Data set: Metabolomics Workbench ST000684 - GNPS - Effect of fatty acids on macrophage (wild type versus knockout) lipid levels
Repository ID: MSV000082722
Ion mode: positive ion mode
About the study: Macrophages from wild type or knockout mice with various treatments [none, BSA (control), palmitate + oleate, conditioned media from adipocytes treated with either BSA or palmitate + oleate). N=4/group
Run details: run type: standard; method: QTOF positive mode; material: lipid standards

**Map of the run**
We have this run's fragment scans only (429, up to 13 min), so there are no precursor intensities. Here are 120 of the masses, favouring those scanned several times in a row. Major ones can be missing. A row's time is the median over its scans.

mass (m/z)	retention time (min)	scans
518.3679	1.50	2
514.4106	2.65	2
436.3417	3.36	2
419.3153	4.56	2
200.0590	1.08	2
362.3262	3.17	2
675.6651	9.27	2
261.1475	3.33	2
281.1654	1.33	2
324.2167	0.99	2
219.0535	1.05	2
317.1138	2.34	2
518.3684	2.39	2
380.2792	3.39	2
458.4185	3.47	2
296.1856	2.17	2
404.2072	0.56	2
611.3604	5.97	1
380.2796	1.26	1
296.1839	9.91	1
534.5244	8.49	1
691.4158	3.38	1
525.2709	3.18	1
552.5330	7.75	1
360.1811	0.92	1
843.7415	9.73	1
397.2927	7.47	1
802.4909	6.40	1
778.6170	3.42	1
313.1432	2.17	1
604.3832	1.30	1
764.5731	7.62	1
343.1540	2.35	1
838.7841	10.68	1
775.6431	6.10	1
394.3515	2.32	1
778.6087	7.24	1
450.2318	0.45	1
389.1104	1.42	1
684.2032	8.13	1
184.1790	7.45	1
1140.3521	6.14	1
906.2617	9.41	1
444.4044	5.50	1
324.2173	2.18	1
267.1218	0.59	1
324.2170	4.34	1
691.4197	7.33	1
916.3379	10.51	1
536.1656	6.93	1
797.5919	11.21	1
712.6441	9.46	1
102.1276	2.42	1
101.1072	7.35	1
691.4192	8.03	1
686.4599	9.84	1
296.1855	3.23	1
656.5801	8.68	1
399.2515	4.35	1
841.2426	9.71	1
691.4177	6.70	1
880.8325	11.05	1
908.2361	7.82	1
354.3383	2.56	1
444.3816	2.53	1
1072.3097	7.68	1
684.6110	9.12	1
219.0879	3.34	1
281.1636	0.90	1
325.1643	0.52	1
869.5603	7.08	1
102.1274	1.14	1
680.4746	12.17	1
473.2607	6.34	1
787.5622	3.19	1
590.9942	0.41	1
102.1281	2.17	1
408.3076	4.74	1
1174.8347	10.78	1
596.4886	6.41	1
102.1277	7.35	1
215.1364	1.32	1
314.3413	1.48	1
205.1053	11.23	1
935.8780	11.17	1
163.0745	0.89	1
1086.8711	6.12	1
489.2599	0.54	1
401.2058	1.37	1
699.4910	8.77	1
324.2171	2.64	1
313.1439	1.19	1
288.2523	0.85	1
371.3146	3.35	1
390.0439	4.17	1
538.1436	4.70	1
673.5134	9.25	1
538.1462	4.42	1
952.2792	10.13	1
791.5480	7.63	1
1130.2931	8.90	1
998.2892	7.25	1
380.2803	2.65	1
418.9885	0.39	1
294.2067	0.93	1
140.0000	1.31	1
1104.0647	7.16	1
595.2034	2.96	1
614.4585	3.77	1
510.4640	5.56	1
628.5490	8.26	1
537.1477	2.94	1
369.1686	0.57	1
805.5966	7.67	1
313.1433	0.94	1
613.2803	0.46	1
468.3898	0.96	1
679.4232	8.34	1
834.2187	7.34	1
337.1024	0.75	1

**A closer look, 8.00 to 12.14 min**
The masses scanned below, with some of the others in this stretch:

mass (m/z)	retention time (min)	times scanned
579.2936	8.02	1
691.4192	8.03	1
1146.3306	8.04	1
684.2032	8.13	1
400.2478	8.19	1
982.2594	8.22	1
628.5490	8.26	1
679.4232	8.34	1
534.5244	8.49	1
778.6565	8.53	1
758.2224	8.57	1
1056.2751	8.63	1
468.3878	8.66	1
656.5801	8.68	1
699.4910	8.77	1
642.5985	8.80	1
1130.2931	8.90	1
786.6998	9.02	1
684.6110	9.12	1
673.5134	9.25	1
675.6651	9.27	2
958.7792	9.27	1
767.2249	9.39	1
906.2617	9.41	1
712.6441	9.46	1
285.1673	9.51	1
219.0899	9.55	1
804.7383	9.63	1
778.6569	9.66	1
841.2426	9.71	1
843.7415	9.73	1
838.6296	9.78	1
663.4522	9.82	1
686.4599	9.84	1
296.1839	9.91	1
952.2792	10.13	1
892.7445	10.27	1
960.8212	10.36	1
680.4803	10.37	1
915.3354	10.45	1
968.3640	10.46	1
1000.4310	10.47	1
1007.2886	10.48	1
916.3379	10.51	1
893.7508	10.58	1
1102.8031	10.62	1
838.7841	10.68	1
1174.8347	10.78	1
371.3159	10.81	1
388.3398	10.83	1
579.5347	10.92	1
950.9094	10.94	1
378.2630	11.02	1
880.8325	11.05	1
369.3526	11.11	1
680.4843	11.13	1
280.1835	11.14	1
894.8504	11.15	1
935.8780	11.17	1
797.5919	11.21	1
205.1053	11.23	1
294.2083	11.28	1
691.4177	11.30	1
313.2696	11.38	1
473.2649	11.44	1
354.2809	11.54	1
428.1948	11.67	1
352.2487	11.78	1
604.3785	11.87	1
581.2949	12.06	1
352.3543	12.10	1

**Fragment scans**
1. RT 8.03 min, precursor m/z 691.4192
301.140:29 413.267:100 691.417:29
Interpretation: Tentative composition C40H60NaO8+. This scan alone may not settle the call. Estimated probability 0.84.

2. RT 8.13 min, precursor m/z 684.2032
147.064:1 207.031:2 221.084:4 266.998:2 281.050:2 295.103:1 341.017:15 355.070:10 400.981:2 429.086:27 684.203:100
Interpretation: Reads as siloxane background ion. Estimated probability 0.95.

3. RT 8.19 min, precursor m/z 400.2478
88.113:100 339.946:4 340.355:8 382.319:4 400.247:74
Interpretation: Small ions: 88.113 C5H14N+. Tentative formulas, best first: C24H34NO4+ 0.32.

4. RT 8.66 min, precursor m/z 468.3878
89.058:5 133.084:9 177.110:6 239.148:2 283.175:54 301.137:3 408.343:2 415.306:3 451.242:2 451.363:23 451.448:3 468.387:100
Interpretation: [M+NH4]+ of C24H50O7; a weak lead is Hexaethylene glycol monododecyl ether, CCCCCCCCCCCCOCCOCCOCCOCCOCCOCCO or something close to it. Estimated probability 0.51. Likely class: Organooxygen compounds.
Possible structures for C24H50O7 [M+NH4]+ (probability): Hexaethylene glycol monododecyl ether, CCCCCCCCCCCCOCCOCCOCCOCCOCCOCCO (27%); CCCCCCCCCCC(C)OCCOCCOCCOCCOCCOCCO (in silico) (4%); CCCCCCCC(CCCC)OCCOCCOCCOCCOCCOCCO (3%); none of these (66%)
Annotated peaks: 468.387: C24H54NO7+ (precursor); 451.363: C24H51O7+ (loss of NH3); 283.175: C12H27O7+

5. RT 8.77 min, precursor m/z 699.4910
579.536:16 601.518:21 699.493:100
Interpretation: Likely the lipid PA 34:0 (C37H73O8P, [M+Na]+). This scan alone may not settle the call. Estimated probability 0.88.
Annotated peaks: 699.493: C37H73NaO8P+ (precursor); 601.518: C37H70NaO4+ (loss of H3PO4)

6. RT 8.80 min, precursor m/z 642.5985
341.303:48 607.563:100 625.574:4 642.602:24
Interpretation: Tentative composition C39H80NO5+.
Annotated peaks: 642.602: C39H80NO5+ (precursor); 625.574: C39H77O5+ (loss of NH3); 607.563: C39H75O4+ (loss of H2O + NH3); 341.303: C21H41O3+

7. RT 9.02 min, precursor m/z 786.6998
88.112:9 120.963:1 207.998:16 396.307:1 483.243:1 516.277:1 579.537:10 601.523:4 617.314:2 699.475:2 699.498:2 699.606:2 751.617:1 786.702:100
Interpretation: Tentative composition C50H92NO5+. Another ion of the same compound would help confirm this.

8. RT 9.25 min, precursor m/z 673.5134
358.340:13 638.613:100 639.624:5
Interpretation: Reads as inorganic or metal-containing ion. This scan alone may not settle the call. Estimated probability 0.78.

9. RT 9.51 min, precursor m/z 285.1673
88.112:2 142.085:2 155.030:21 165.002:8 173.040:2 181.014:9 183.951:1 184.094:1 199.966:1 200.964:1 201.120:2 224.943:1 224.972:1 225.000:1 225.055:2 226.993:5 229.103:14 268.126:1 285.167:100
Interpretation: Losses from the precursor: C4H8 to 229.103. Small ions: 88.112 C5H14N+.

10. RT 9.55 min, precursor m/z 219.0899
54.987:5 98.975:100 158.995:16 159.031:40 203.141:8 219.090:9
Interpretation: Reads as metal adduct ion. Estimated probability 0.71.

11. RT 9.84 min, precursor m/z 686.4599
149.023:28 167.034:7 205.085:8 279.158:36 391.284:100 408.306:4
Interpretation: Tentative formulas, best first: C40H64NO8+ 0.11.

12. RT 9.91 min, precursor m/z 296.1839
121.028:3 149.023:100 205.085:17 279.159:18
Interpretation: [M+NH4]+ of C16H22O4; probably Dibutyl phthalate, CCCCOC(=O)c1ccccc1C(=O)OCCCC or a near isomer. Estimated probability 0.90. Likely class: Benzene and substituted derivatives.
Possible structures for C16H22O4 [M+NH4]+ (probability): Dibutyl phthalate, CCCCOC(=O)c1ccccc1C(=O)OCCCC (45%); Diisobutyl phthalate, CC(C)COC(=O)c1ccccc1C(=O)OCC(C)C (3%); none of these (52%)
Annotated peaks: 279.159: C16H23O4+ (loss of NH3); 149.023: C8H5O3+

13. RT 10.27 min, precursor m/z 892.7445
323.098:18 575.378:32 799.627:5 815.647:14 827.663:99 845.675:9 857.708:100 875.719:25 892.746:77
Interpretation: Losses from the precursor: NH3 to 875.719, H2O + NH3 to 857.708.

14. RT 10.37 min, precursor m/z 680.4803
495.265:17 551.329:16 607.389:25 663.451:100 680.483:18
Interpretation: [M+NH4]+ of C42H63O4P; probably Tris(2,4-di-tert-butylphenyl)phosphate, CC(C)(C)c1ccc(OP(=O)(Oc2ccc(C(C)(C)C)cc2C(C)(C)C)Oc2ccc(C(C)(C)C)cc2C(C)(C)C)c(C(C)(C)C)c1 or a near isomer. Estimated probability 0.78. Likely class: Organic phosphoric acids and derivatives.
Possible structures for C42H63O4P [M+NH4]+ (probability): Tris(2,4-di-tert-butylphenyl)phosphate, CC(C)(C)c1ccc(OP(=O)(Oc2ccc(C(C)(C)C)cc2C(C)(C)C)Oc2ccc(C(C)(C)C)cc2C(C)(C)C)c(C(C)(C)C)c1 (36%); tris(3,5-ditert-butylphenyl) phosphate, CC(C)(C)c1cc(OP(=O)(Oc2cc(C(C)(C)C)cc(C(C)(C)C)c2)Oc2cc(C(C)(C)C)cc(C(C)(C)C)c2)cc(C(C)(C)C)c1 (4%); none of these (60%)
Annotated peaks: 680.483: C42H67NO4P+ (precursor); 663.451: C42H64O4P+ (loss of NH3); 607.389: C38H56O4P+ (loss of C4H11N); 551.329: C34H48O4P+; 495.265: C30H40O4P+

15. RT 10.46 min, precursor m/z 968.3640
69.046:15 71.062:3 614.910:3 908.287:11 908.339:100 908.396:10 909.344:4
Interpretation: Losses from the precursor: C2H4O2 to 908.339. Small ions: 69.046 C3H5N2+.

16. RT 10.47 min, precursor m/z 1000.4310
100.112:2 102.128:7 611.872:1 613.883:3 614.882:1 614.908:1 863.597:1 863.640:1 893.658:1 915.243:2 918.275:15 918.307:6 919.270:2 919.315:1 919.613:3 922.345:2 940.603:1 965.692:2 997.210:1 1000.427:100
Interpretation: Small ions: 102.128 C6H16N+, 100.112 C6H14N+.

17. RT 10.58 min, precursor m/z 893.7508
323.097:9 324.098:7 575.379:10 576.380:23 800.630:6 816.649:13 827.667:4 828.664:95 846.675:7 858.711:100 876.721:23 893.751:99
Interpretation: Ion formula C56H102NaO6+; adduct and structure open. Another ion of the same compound would help confirm this.

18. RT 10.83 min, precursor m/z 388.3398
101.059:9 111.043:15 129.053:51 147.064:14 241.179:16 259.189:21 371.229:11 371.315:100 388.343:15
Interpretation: [M+NH4]+ of C22H42O4, probably Di(2-ethylhexyl) adipate, CCCCC(CC)COC(=O)CCCCC(=O)OCC(CC)CCCC. Estimated probability 0.85. Likely class: Fatty Acyls.
Possible structures for C22H42O4 [M+NH4]+ (probability): Di(2-ethylhexyl) adipate, CCCCC(CC)COC(=O)CCCCC(=O)OCC(CC)CCCC (85%); Dioctyl adipate, CCCCCCCCOC(=O)CCCCC(=O)OCCCCCCCC (7%); none of these (8%)
Annotated peaks: 388.343: C22H46NO4+ (precursor); 371.315: C22H43O4+ (loss of NH3); 259.189: C14H27O4+ from *OC(=O)CCCCC(=O)OCC(CC)CCCC; 147.064: C6H11O4+; 129.053: C6H9O3+; 111.043: C6H7O2+; 101.059: C5H9O2+

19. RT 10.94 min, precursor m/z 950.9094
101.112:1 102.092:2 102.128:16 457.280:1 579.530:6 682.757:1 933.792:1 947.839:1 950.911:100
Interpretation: Tentative composition C60H120NO6+. Estimated probability 0.77.
Annotated peaks: 950.911: C60H120NO6+ (precursor); 579.530: C37H71O4+

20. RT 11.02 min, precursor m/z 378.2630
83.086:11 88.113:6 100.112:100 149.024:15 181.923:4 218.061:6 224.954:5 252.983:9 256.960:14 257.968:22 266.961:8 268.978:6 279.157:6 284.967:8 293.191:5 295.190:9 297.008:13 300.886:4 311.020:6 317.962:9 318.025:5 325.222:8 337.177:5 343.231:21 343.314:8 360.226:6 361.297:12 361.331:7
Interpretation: Small ions: 100.112 C6H14N+, 88.113 C5H14N+, 83.086 C6H11+. Tentative formulas, best first: C22H36NO4+ 0.14.

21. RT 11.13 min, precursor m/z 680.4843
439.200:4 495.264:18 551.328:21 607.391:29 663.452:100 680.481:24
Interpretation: [M+NH4]+ of C42H63O4P; probably Tris(2,4-di-tert-butylphenyl)phosphate, CC(C)(C)c1ccc(OP(=O)(Oc2ccc(C(C)(C)C)cc2C(C)(C)C)Oc2ccc(C(C)(C)C)cc2C(C)(C)C)c(C(C)(C)C)c1 or a near isomer. Estimated probability 0.75. Likely class: Organic phosphoric acids and derivatives.
Possible structures for C42H63O4P [M+NH4]+ (probability): Tris(2,4-di-tert-butylphenyl)phosphate, CC(C)(C)c1ccc(OP(=O)(Oc2ccc(C(C)(C)C)cc2C(C)(C)C)Oc2ccc(C(C)(C)C)cc2C(C)(C)C)c(C(C)(C)C)c1 (36%); none of these (64%)
Annotated peaks: 680.481: C42H67NO4P+ (precursor); 663.452: C42H64O4P+ (loss of NH3); 607.391: C38H56O4P+ (loss of C4H11N); 551.328: C34H48O4P+; 495.264: C30H40O4P+; 439.200: C26H32O4P+

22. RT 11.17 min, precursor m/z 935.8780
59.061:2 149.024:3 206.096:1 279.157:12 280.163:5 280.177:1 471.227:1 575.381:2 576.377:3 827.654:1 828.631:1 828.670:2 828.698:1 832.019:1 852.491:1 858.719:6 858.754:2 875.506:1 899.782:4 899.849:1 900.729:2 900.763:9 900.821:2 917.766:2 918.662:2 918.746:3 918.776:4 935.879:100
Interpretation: Ion formula C58H115N2O6+; adduct and structure open. Another ion of the same compound would help confirm this.

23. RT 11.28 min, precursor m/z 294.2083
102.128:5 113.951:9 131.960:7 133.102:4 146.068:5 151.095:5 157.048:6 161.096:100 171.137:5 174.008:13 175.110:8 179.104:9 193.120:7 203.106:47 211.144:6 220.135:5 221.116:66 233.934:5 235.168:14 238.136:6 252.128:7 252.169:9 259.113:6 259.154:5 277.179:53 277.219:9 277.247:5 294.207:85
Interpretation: Losses from the precursor: NH3 to 277.179. Tentative formulas, best first: C17H28NO3+ 0.66. Assuming C17H28NO3+: assigned ions: 277.179 C17H25O3+, 235.168 C15H23O2+, 221.116 C13H17O3+, 193.120 C12H17O2+, 179.104 C11H15O2+, 175.110 C12H15O+, 171.137 C10H19O2+, 161.096 C11H13O+, 133.102 C10H13+, 102.128 C6H16N+.

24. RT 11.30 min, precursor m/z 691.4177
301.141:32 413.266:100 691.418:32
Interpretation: Tentative composition C40H60NaO8+. Estimated probability 0.65.

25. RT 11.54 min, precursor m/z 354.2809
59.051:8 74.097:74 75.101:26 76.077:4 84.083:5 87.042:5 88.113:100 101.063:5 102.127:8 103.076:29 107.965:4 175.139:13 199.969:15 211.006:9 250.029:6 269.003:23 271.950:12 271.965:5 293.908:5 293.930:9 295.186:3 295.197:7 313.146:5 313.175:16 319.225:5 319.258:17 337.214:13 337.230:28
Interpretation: Small ions: 102.127 C6H16N+, 88.113 C5H14N+, 74.097 C4H12N+, 59.051 C3H7O+. Tentative formulas, best first: C24H36NO+ 0.24.

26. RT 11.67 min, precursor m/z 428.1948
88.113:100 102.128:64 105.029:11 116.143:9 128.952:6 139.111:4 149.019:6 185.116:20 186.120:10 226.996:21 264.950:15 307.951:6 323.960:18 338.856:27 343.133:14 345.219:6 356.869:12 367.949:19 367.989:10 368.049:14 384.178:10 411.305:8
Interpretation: Small ions: 116.143 C7H18N+, 102.128 C6H16N+, 88.113 C5H14N+.

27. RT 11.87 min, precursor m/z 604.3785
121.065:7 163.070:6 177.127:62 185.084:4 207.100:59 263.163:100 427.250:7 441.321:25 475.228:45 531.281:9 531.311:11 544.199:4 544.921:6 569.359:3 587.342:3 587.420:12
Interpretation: Tentatively Cc1cc(CCC(=O)OCCOCCOCCOC(=O)CCc2cc(C)c(O)c(C(C)(C)C)c2)cc(C(C)(C)C)c1O (C34H50O8, [M+NH4]+). Estimated probability 0.58. Likely class: Benzene and substituted derivatives.
Possible structures for C34H50O8 [M+NH4]+ (probability): Cc1cc(CCC(=O)OCCOCCOCCOC(=O)CCc2cc(C)c(O)c(C(C)(C)C)c2)cc(C(C)(C)C)c1O (58%); Cc1cc(O)c(C(C)(C)C)cc1CCC(=O)OCCOCCOCCOC(=O)CCc1cc(C(C)(C)C)c(O)cc1C (5%); none of these (37%)
Annotated peaks: 475.228: C26H35O8+; 441.321: C25H45O6+; 427.250: C26H35O5+; 263.163: C16H23O3+; 207.100: C12H15O3+; 177.127: C12H17O+; 121.065: C8H9O+

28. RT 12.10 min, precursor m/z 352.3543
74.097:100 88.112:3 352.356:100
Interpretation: Small ions: 74.097 C4H12N+. Tentative formulas, best first: C23H46NO+ 0.43.

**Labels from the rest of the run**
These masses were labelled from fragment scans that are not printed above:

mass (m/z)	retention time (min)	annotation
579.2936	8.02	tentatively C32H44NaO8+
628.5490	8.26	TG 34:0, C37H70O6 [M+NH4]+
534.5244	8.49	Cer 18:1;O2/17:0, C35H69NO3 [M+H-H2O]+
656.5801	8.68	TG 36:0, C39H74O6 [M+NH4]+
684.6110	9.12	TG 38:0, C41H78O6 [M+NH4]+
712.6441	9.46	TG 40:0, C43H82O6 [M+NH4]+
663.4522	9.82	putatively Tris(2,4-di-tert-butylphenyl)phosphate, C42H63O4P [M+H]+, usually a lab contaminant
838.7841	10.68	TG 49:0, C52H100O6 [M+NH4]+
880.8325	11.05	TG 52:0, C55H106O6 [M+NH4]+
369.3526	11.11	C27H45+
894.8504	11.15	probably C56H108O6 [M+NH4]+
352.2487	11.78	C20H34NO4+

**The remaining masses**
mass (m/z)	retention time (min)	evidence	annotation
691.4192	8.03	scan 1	tentatively C40H60NaO8+
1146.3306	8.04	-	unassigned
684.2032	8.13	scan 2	probably a siloxane background ion
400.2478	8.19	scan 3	unassigned
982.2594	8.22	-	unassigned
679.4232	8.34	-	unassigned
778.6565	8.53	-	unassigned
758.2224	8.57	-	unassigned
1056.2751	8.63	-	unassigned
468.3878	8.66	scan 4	tentatively Hexaethylene glycol monododecyl ether or an isomer, C24H50O7 [M+NH4]+, usually a lab contaminant
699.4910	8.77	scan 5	likely PA 34:0, C37H73O8P [M+Na]+
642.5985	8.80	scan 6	tentatively C39H80NO5+
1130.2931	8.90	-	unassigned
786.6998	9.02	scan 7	tentatively C50H92NO5+
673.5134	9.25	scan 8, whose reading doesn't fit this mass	unassigned
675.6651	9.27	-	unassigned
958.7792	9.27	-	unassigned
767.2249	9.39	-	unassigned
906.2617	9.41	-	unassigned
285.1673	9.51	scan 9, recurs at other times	unassigned (perhaps background, or a peak's tail)
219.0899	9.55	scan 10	probably a metal adduct ion
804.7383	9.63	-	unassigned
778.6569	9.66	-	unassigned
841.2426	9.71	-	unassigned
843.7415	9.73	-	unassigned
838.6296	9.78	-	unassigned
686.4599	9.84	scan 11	unassigned
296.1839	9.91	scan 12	likely Dibutyl phthalate or an isomer, C16H22O4 [M+NH4]+, usually a lab contaminant
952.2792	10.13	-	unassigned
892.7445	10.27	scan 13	unassigned
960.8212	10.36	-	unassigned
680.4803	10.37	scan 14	likely Tris(2,4-di-tert-butylphenyl)phosphate or an isomer, C42H63O4P [M+NH4]+, usually a lab contaminant
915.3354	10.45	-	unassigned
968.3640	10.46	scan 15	unassigned
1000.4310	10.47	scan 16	unassigned
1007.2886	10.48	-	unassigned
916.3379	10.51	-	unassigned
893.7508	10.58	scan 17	probably C56H102NaO6+
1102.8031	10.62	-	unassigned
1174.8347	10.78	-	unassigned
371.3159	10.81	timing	probably [M+H]+ of the molecule that gives 388.3398 (likely Di(2-ethylhexyl) adipate), usually a lab contaminant
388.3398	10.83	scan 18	likely Di(2-ethylhexyl) adipate, C22H42O4 [M+NH4]+, usually a lab contaminant
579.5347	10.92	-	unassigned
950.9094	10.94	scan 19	tentatively C60H120NO6+
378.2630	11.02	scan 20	unassigned
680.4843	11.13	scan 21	likely Tris(2,4-di-tert-butylphenyl)phosphate or an isomer, C42H63O4P [M+NH4]+, usually a lab contaminant
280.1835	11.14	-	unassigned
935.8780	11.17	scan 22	probably C58H115N2O6+
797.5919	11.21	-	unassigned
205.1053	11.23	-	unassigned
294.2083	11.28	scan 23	unassigned
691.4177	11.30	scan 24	tentatively C40H60NaO8+
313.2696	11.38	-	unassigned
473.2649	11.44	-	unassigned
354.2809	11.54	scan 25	unassigned
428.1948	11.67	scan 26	unassigned
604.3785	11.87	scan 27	tentatively Cc1cc(CCC(=O)OCCOCCOCCOC(=O)CCc2cc(C)c(O)c(C(C)(C)C)c2)cc(C(C)(C)C)c1O, C34H50O8 [M+NH4]+, usually a lab contaminant
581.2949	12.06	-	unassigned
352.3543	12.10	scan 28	unassigned

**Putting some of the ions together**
- At 10.83 min, 2 masses probably come from one molecule, likely Di(2-ethylhexyl) adipate (C22H42O4), usually a lab contaminant: 388.3398 [M+NH4]+ and 371.3159 [M+H]+.